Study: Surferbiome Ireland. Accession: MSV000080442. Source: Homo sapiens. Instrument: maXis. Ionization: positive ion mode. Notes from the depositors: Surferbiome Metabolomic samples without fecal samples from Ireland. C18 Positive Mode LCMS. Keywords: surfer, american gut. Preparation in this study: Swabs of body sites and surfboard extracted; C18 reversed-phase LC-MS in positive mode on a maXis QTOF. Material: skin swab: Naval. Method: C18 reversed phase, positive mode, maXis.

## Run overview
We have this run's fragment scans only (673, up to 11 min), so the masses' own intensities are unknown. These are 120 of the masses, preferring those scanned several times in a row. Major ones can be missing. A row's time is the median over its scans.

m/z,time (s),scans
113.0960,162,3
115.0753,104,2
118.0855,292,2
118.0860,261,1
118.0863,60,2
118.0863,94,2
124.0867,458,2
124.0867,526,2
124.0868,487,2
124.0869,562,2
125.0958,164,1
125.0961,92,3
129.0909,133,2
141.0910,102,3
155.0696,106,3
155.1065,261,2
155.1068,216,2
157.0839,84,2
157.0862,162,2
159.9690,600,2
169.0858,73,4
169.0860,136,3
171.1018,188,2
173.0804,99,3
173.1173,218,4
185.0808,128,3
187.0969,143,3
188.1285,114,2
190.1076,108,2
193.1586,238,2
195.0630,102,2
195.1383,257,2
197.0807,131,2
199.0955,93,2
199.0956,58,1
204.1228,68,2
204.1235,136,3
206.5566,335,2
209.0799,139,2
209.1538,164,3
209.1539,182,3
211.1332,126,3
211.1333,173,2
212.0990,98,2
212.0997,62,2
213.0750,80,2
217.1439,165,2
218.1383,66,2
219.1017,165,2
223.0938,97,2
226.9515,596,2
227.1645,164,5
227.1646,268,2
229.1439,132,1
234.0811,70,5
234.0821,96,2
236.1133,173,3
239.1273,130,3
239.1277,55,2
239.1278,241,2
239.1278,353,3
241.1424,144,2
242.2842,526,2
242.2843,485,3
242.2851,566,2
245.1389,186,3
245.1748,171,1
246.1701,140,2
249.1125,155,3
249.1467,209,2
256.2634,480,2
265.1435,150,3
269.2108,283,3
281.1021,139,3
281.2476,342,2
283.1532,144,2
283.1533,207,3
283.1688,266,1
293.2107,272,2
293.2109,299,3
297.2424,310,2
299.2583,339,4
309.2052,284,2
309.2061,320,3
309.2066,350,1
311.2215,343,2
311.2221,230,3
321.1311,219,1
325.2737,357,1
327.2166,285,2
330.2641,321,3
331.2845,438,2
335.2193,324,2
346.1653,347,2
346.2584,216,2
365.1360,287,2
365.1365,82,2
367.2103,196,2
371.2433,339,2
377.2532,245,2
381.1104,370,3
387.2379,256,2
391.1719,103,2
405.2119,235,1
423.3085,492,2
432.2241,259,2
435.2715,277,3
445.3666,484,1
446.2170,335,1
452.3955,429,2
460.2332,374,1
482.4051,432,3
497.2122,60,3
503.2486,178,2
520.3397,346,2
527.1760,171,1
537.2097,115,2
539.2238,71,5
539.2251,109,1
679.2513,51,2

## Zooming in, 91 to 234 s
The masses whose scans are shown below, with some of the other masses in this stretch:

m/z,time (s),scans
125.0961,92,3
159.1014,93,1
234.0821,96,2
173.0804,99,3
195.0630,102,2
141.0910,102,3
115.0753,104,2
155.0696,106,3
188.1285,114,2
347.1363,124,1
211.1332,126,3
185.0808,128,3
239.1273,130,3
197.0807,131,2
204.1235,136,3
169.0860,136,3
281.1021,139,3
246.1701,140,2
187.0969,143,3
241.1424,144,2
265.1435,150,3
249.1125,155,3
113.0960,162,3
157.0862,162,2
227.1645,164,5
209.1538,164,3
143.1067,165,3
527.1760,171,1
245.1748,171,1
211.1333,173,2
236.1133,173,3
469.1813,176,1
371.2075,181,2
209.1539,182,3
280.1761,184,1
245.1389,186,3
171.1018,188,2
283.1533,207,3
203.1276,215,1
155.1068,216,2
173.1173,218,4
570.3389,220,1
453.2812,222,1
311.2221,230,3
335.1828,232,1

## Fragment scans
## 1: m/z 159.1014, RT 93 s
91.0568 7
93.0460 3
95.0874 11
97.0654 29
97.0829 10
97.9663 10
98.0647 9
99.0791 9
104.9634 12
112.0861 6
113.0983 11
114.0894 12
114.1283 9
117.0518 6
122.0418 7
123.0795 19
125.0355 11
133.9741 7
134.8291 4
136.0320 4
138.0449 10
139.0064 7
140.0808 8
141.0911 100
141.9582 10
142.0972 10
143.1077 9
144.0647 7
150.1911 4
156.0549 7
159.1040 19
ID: Composition C8H15O3+; not identified further.
Annotated peaks: m/z 97.0654 C6H9O+ (C2H6O2 lost); m/z 123.0795 C8H11O+ (2 H2O lost); m/z 141.0911 C8H13O2+ (H2O lost)

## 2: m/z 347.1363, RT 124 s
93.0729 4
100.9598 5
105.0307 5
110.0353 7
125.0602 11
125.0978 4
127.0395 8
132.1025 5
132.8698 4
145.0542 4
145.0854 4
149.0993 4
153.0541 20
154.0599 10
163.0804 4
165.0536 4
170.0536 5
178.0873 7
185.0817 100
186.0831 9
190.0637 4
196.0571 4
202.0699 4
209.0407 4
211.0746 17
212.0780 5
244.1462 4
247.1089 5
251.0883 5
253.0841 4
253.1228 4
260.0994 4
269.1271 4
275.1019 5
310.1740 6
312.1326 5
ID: Ion formula probably C15H23O9+.
Annotated peaks: m/z 125.0602 C7H9O2+; m/z 127.0395 C6H7O3+; m/z 145.0854 C7H13O3+; m/z 153.0541 C8H9O3+; m/z 185.0817 C9H13O4+; m/z 211.0746 C14H11O2+

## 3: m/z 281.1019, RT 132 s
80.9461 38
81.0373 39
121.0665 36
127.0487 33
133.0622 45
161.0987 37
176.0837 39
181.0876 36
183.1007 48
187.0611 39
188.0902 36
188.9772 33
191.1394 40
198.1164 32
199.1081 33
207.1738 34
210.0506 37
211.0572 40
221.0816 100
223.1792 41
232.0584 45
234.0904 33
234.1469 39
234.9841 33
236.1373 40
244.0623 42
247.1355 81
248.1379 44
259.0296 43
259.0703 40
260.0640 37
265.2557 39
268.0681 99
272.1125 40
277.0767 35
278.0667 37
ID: Ion formula probably C14H17O6+. This scan alone may not settle the call. Some main peaks are unassigned, so the spectrum may be mixed.

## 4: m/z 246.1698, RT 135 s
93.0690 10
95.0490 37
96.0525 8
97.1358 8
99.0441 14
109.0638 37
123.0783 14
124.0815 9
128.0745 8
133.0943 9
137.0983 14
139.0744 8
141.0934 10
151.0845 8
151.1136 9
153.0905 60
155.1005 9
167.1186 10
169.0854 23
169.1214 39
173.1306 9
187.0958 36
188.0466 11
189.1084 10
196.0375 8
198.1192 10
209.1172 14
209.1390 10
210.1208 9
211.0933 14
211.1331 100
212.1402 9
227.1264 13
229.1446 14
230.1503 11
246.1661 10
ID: Composition C12H24NO4+; not identified further.
Annotated peaks: m/z 93.0690 C7H9+; m/z 95.0490 C6H7O+; m/z 99.0441 C5H7O2+; m/z 109.0638 C7H9O+; m/z 153.0905 C9H13O2+; m/z 169.0854 C9H13O3+; m/z 169.1214 C10H17O2+ (C2H7NO2 lost); m/z 187.0958 C9H15O4+ (C3H9N lost); m/z 211.1331 C12H19O3+ (H2O + NH3 lost); m/z 229.1446 C12H21O4+ (NH3 lost)

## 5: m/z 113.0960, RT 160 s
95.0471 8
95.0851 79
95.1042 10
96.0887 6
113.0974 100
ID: Composition C7H13O+; not identified further.
Ranked candidates for C7H12O [M+H]+: 2-methylcyclohexanone, CC1CCCCC1=O (0.13); something else (0.87)
Annotated peaks: m/z 95.0851 C7H11+ (H2O lost); m/z 113.0974 C7H13O+ (precursor)

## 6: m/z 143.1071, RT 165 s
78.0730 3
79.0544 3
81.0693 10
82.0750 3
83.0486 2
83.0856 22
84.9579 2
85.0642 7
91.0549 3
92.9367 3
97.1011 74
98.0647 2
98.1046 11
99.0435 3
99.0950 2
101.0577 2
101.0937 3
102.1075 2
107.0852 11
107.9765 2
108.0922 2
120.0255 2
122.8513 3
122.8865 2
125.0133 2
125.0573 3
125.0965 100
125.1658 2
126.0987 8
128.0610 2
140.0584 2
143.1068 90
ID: Composition C8H15O2+; not identified further.
Annotated peaks: m/z 81.0693 C6H9+ (C2H6O2 lost); m/z 83.0856 C6H11+ (C2H4O2 lost); m/z 85.0642 C5H9O+ (C3H6O lost); m/z 97.1011 C7H13+ (CH2O2 lost); m/z 107.0852 C8H11+ (2 H2O lost); m/z 125.0965 C8H13O+ (H2O lost); m/z 143.1068 C8H15O2+ (precursor)

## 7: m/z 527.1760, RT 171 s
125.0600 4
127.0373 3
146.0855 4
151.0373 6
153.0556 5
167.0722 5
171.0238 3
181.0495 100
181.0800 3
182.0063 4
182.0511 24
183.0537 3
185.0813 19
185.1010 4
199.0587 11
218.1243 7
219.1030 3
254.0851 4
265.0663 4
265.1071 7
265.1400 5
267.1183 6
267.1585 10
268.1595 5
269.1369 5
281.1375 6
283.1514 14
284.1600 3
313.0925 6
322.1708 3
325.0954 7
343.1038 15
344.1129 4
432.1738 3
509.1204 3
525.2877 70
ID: Ion C24H31O13+, likely [M+H]+ of C24H30O13; structure open.
Ranked candidates for C24H30O13 [M+H]+: COc1cc(C(=O)OCC2OC(Oc3cc(OC)c(OC)c(OC)c3)C(O)C(O)C2O)cc(OC)c1O (0.08); COc1cc(OC)c(OC2OC(COC(=O)c3cc(OC)c(O)c(OC)c3)C(O)C(O)C2O)c(OC)c1 (in silico) (0.06); something else (0.86)
Annotated peaks: m/z 153.0556 C8H9O3+; m/z 181.0495 C9H9O4+; m/z 185.0813 C9H13O4+; m/z 265.1071 C14H17O5+; m/z 267.1183 C21H15+; m/z 267.1585 C15H23O4+; m/z 269.1369 C14H21O5+; m/z 281.1375 C15H21O5+; m/z 313.0925 C14H17O8+; m/z 343.1038 C15H19O9+

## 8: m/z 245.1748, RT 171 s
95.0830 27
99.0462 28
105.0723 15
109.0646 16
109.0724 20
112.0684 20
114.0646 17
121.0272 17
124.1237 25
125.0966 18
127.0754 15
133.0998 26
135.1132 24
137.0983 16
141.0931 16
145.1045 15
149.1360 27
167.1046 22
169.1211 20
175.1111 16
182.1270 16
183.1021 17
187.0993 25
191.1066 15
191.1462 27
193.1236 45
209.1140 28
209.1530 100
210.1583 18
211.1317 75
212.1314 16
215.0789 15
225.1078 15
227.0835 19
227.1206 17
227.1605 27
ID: Ion formula probably C13H25O4+. Some main peaks are unassigned, so the spectrum may be mixed.

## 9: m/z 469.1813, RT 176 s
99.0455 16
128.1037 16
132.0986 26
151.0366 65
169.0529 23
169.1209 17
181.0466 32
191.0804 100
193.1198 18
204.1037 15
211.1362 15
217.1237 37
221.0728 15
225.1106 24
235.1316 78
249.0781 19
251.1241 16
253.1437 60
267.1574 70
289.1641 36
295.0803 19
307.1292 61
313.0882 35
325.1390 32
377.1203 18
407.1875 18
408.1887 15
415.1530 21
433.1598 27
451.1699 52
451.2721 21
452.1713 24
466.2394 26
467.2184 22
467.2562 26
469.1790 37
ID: Losses from the precursor: H2O to 451.1699, 2 H2O to 433.1598, C6H10O5 to 307.1292. No formula scored well. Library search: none.

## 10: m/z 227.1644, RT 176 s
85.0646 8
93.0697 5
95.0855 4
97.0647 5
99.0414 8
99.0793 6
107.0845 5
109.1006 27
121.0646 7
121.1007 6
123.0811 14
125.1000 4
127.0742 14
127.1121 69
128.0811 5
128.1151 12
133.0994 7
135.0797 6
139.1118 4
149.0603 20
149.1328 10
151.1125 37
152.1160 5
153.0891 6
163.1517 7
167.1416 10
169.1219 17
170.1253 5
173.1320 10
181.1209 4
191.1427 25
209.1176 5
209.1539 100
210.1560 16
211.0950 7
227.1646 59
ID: Composition C13H23O3+; not identified further.
Annotated peaks: m/z 85.0646 C5H9O+; m/z 93.0697 C7H9+; m/z 95.0855 C7H11+; m/z 97.0647 C6H9O+; m/z 107.0845 C8H11+; m/z 109.1006 C8H13+; m/z 121.0646 C8H9O+; m/z 121.1007 C9H13+; m/z 123.0811 C8H11O+; m/z 127.1121 C8H15O+; m/z 139.1118 C9H15O+ (C4H8O2 lost); m/z 149.1328 C11H17+ (C2H6O3 lost); m/z 151.1125 C10H15O+ (C3H8O2 lost); m/z 169.1219 C10H17O2+ (C3H6O lost); m/z 173.1320 C13H17+ (3 H2O lost); m/z 191.1427 C13H19O+ (2 H2O lost); m/z 209.1539 C13H21O2+ (H2O lost); m/z 227.1646 C13H23O3+ (precursor)

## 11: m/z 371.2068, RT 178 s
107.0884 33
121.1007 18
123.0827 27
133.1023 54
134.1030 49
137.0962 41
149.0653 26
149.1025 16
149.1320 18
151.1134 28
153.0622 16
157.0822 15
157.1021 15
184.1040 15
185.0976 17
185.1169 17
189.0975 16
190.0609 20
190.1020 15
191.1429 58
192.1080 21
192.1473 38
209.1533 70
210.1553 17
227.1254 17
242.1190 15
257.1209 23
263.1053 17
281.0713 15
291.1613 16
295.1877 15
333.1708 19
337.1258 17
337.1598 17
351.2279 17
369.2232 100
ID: Ion formula probably C19H31O7+. Some main peaks are unassigned, so the spectrum may be mixed.

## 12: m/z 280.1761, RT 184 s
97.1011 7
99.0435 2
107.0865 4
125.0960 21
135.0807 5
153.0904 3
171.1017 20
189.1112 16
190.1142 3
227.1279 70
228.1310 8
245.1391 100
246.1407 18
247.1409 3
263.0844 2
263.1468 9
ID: Ion C12H26NO6+, likely [M+NH4]+ of C12H22O6; structure open.
Annotated peaks: m/z 97.1011 C7H13+; m/z 125.0960 C8H13O+; m/z 135.0807 C9H11O+; m/z 171.1017 C9H15O3+; m/z 189.1112 C9H17O4+ (C3H9NO2 lost); m/z 227.1279 C12H19O4+ (2 H2O + NH3 lost); m/z 245.1391 C12H21O5+ (H2O + NH3 lost)

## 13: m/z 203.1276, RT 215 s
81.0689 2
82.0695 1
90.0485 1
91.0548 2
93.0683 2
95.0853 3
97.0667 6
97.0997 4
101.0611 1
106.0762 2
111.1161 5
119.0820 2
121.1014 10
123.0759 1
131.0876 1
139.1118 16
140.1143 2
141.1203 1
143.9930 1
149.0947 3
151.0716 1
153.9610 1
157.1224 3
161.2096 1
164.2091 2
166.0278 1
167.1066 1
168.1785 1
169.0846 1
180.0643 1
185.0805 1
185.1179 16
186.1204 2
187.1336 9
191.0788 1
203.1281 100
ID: Ion C10H19O4+, likely [M+H]+ of C10H18O4; structure open.
Ranked candidates for C10H18O4 [M+H]+: Sebacic acid, O=C(O)CCCCCCCCC(=O)O (0.49); something else (0.51)
Annotated peaks: m/z 81.0689 C6H9+; m/z 91.0548 C7H7+; m/z 95.0853 C7H11+; m/z 111.1161 C8H15+ (C2H4O4 lost); m/z 121.1014 C9H13+; m/z 139.1118 C9H15O+ (CH2O2 + H2O lost); m/z 157.1224 C9H17O2+ (CH2O2 lost); m/z 167.1066 C10H15O2+ (2 H2O lost); m/z 185.1179 C10H17O3+ (H2O lost); m/z 203.1281 C10H19O4+ (precursor)

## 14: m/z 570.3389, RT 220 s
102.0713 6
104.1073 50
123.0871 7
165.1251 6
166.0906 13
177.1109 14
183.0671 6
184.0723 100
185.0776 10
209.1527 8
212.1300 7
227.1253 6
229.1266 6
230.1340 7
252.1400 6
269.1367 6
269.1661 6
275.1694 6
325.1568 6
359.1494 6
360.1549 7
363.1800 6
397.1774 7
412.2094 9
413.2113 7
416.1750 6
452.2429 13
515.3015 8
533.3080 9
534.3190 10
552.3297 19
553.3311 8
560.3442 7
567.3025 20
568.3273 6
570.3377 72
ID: Losses from the precursor: H2O to 552.3297. Fragments with one fitting formula: 104.1073 C5H14NO+. Possible markers: 104.1073 (choline). No formula scored well. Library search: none.

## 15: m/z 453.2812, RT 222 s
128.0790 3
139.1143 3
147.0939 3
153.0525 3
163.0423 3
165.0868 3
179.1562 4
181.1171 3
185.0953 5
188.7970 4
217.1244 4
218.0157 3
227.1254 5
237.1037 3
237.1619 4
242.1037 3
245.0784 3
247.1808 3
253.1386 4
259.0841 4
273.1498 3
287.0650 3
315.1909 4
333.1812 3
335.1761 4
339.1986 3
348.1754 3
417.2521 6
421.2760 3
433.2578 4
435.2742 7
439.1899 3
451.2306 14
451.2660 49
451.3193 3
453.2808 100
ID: No formula scored well. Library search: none.

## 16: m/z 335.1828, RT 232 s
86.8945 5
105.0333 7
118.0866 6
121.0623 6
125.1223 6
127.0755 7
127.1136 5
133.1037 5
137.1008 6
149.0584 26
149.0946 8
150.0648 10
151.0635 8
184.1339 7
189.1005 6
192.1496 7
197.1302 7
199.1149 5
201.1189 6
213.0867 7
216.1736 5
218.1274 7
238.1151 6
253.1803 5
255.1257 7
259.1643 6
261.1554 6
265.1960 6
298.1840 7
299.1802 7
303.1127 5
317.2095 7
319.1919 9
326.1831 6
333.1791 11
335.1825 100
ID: Ion formula probably C17H28NaO5+. This ion alone may not settle the call.

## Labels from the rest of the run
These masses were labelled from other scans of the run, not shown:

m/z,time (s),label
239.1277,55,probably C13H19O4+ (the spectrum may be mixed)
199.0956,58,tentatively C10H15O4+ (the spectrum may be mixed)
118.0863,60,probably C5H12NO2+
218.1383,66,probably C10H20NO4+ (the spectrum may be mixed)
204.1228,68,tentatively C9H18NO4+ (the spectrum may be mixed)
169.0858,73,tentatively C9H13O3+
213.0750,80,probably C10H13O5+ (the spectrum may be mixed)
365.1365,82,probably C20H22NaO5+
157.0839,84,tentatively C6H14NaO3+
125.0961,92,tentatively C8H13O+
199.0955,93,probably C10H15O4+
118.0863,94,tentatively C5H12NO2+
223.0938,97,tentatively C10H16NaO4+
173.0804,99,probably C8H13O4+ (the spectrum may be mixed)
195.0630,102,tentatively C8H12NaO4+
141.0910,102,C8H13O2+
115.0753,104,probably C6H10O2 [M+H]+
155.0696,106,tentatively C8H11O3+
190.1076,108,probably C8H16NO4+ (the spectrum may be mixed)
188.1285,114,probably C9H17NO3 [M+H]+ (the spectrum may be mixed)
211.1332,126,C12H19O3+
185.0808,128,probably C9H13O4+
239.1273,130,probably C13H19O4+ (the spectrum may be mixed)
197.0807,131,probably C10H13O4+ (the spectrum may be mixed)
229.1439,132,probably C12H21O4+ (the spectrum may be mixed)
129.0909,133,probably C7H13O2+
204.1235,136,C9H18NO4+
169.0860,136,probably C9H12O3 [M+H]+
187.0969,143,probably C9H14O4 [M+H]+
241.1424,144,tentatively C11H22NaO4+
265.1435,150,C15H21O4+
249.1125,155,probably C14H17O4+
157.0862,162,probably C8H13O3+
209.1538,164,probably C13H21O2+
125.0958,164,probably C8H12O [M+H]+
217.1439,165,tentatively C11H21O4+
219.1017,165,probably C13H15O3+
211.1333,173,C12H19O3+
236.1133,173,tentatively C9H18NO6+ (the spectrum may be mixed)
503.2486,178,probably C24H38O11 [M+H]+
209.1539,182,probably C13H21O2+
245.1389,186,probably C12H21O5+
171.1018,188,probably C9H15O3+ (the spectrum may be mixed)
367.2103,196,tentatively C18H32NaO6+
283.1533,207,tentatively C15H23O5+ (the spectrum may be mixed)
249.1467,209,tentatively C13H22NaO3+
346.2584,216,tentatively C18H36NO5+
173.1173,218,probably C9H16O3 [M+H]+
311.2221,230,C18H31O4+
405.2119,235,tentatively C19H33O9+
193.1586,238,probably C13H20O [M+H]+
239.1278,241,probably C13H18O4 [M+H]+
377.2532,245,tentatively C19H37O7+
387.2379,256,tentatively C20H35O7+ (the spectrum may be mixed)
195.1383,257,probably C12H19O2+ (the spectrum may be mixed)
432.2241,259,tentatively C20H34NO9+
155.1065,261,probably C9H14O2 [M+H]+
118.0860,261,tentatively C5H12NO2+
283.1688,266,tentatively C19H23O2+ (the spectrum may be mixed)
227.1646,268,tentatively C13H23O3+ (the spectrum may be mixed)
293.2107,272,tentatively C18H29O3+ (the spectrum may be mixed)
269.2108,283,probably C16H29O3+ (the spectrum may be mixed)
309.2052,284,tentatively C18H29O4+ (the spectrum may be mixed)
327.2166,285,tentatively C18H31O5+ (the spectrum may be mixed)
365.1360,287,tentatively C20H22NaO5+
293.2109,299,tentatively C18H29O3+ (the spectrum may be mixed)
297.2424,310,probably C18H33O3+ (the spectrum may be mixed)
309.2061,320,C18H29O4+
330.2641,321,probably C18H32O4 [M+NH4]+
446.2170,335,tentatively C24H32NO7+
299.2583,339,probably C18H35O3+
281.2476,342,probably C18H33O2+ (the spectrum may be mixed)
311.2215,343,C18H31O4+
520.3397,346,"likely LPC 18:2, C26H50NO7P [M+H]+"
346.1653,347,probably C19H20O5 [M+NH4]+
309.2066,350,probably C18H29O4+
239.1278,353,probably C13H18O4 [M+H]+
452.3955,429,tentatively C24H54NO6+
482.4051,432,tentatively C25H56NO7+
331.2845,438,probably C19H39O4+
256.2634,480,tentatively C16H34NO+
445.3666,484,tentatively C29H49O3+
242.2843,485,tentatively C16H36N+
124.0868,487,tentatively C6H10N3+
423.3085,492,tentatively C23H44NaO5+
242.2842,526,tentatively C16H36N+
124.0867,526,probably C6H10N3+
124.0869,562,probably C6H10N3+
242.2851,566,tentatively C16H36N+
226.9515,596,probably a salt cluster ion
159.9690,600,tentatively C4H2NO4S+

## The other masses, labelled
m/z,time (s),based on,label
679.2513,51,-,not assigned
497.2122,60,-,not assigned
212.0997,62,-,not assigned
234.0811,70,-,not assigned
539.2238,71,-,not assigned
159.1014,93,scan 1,C8H15O3+
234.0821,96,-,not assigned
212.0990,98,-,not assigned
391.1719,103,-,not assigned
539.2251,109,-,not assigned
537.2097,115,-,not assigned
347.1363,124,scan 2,tentatively C15H23O9+
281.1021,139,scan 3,tentatively C14H17O6+ (the spectrum may be mixed)
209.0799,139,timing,probably [M+Na]+ of the molecule that gives 187.0969 (C9H14O4)
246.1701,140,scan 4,C12H24NO4+
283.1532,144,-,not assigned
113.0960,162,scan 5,C7H13O+
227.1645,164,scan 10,C13H23O3+
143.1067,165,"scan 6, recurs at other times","C8H15O2+ (perhaps background, or a peak's tail)"
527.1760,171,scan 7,probably C24H30O13 [M+H]+
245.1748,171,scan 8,tentatively C13H25O4+ (the spectrum may be mixed)
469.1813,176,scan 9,not assigned
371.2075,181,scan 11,tentatively C19H31O7+ (the spectrum may be mixed)
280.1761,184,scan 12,probably C12H22O6 [M+NH4]+
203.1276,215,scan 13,probably C10H18O4 [M+H]+
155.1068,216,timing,probably [M+H-H2O]+ of the molecule that gives 173.1173 (C9H16O3)
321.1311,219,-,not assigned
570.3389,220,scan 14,not assigned
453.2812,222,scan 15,not assigned
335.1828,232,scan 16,tentatively C17H28NaO5+
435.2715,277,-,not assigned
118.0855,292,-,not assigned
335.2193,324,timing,probably [M+Na]+ of the molecule that gives 330.2641 (C18H32O4)
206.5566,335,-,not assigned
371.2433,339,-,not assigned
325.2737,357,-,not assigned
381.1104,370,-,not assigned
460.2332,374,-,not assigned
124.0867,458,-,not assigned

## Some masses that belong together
- At 143 s, 2 masses probably come from one molecule, C9H14O4: 187.0969 [M+H]+ and 209.0799 [M+Na]+.
- At 218 s, 2 masses probably come from one molecule, C9H16O3: 173.1173 [M+H]+ and 155.1068 [M+H-H2O]+.
- At 321 s, 2 masses probably come from one molecule, C18H32O4: 330.2641 [M+NH4]+ and 335.2193 [M+Na]+.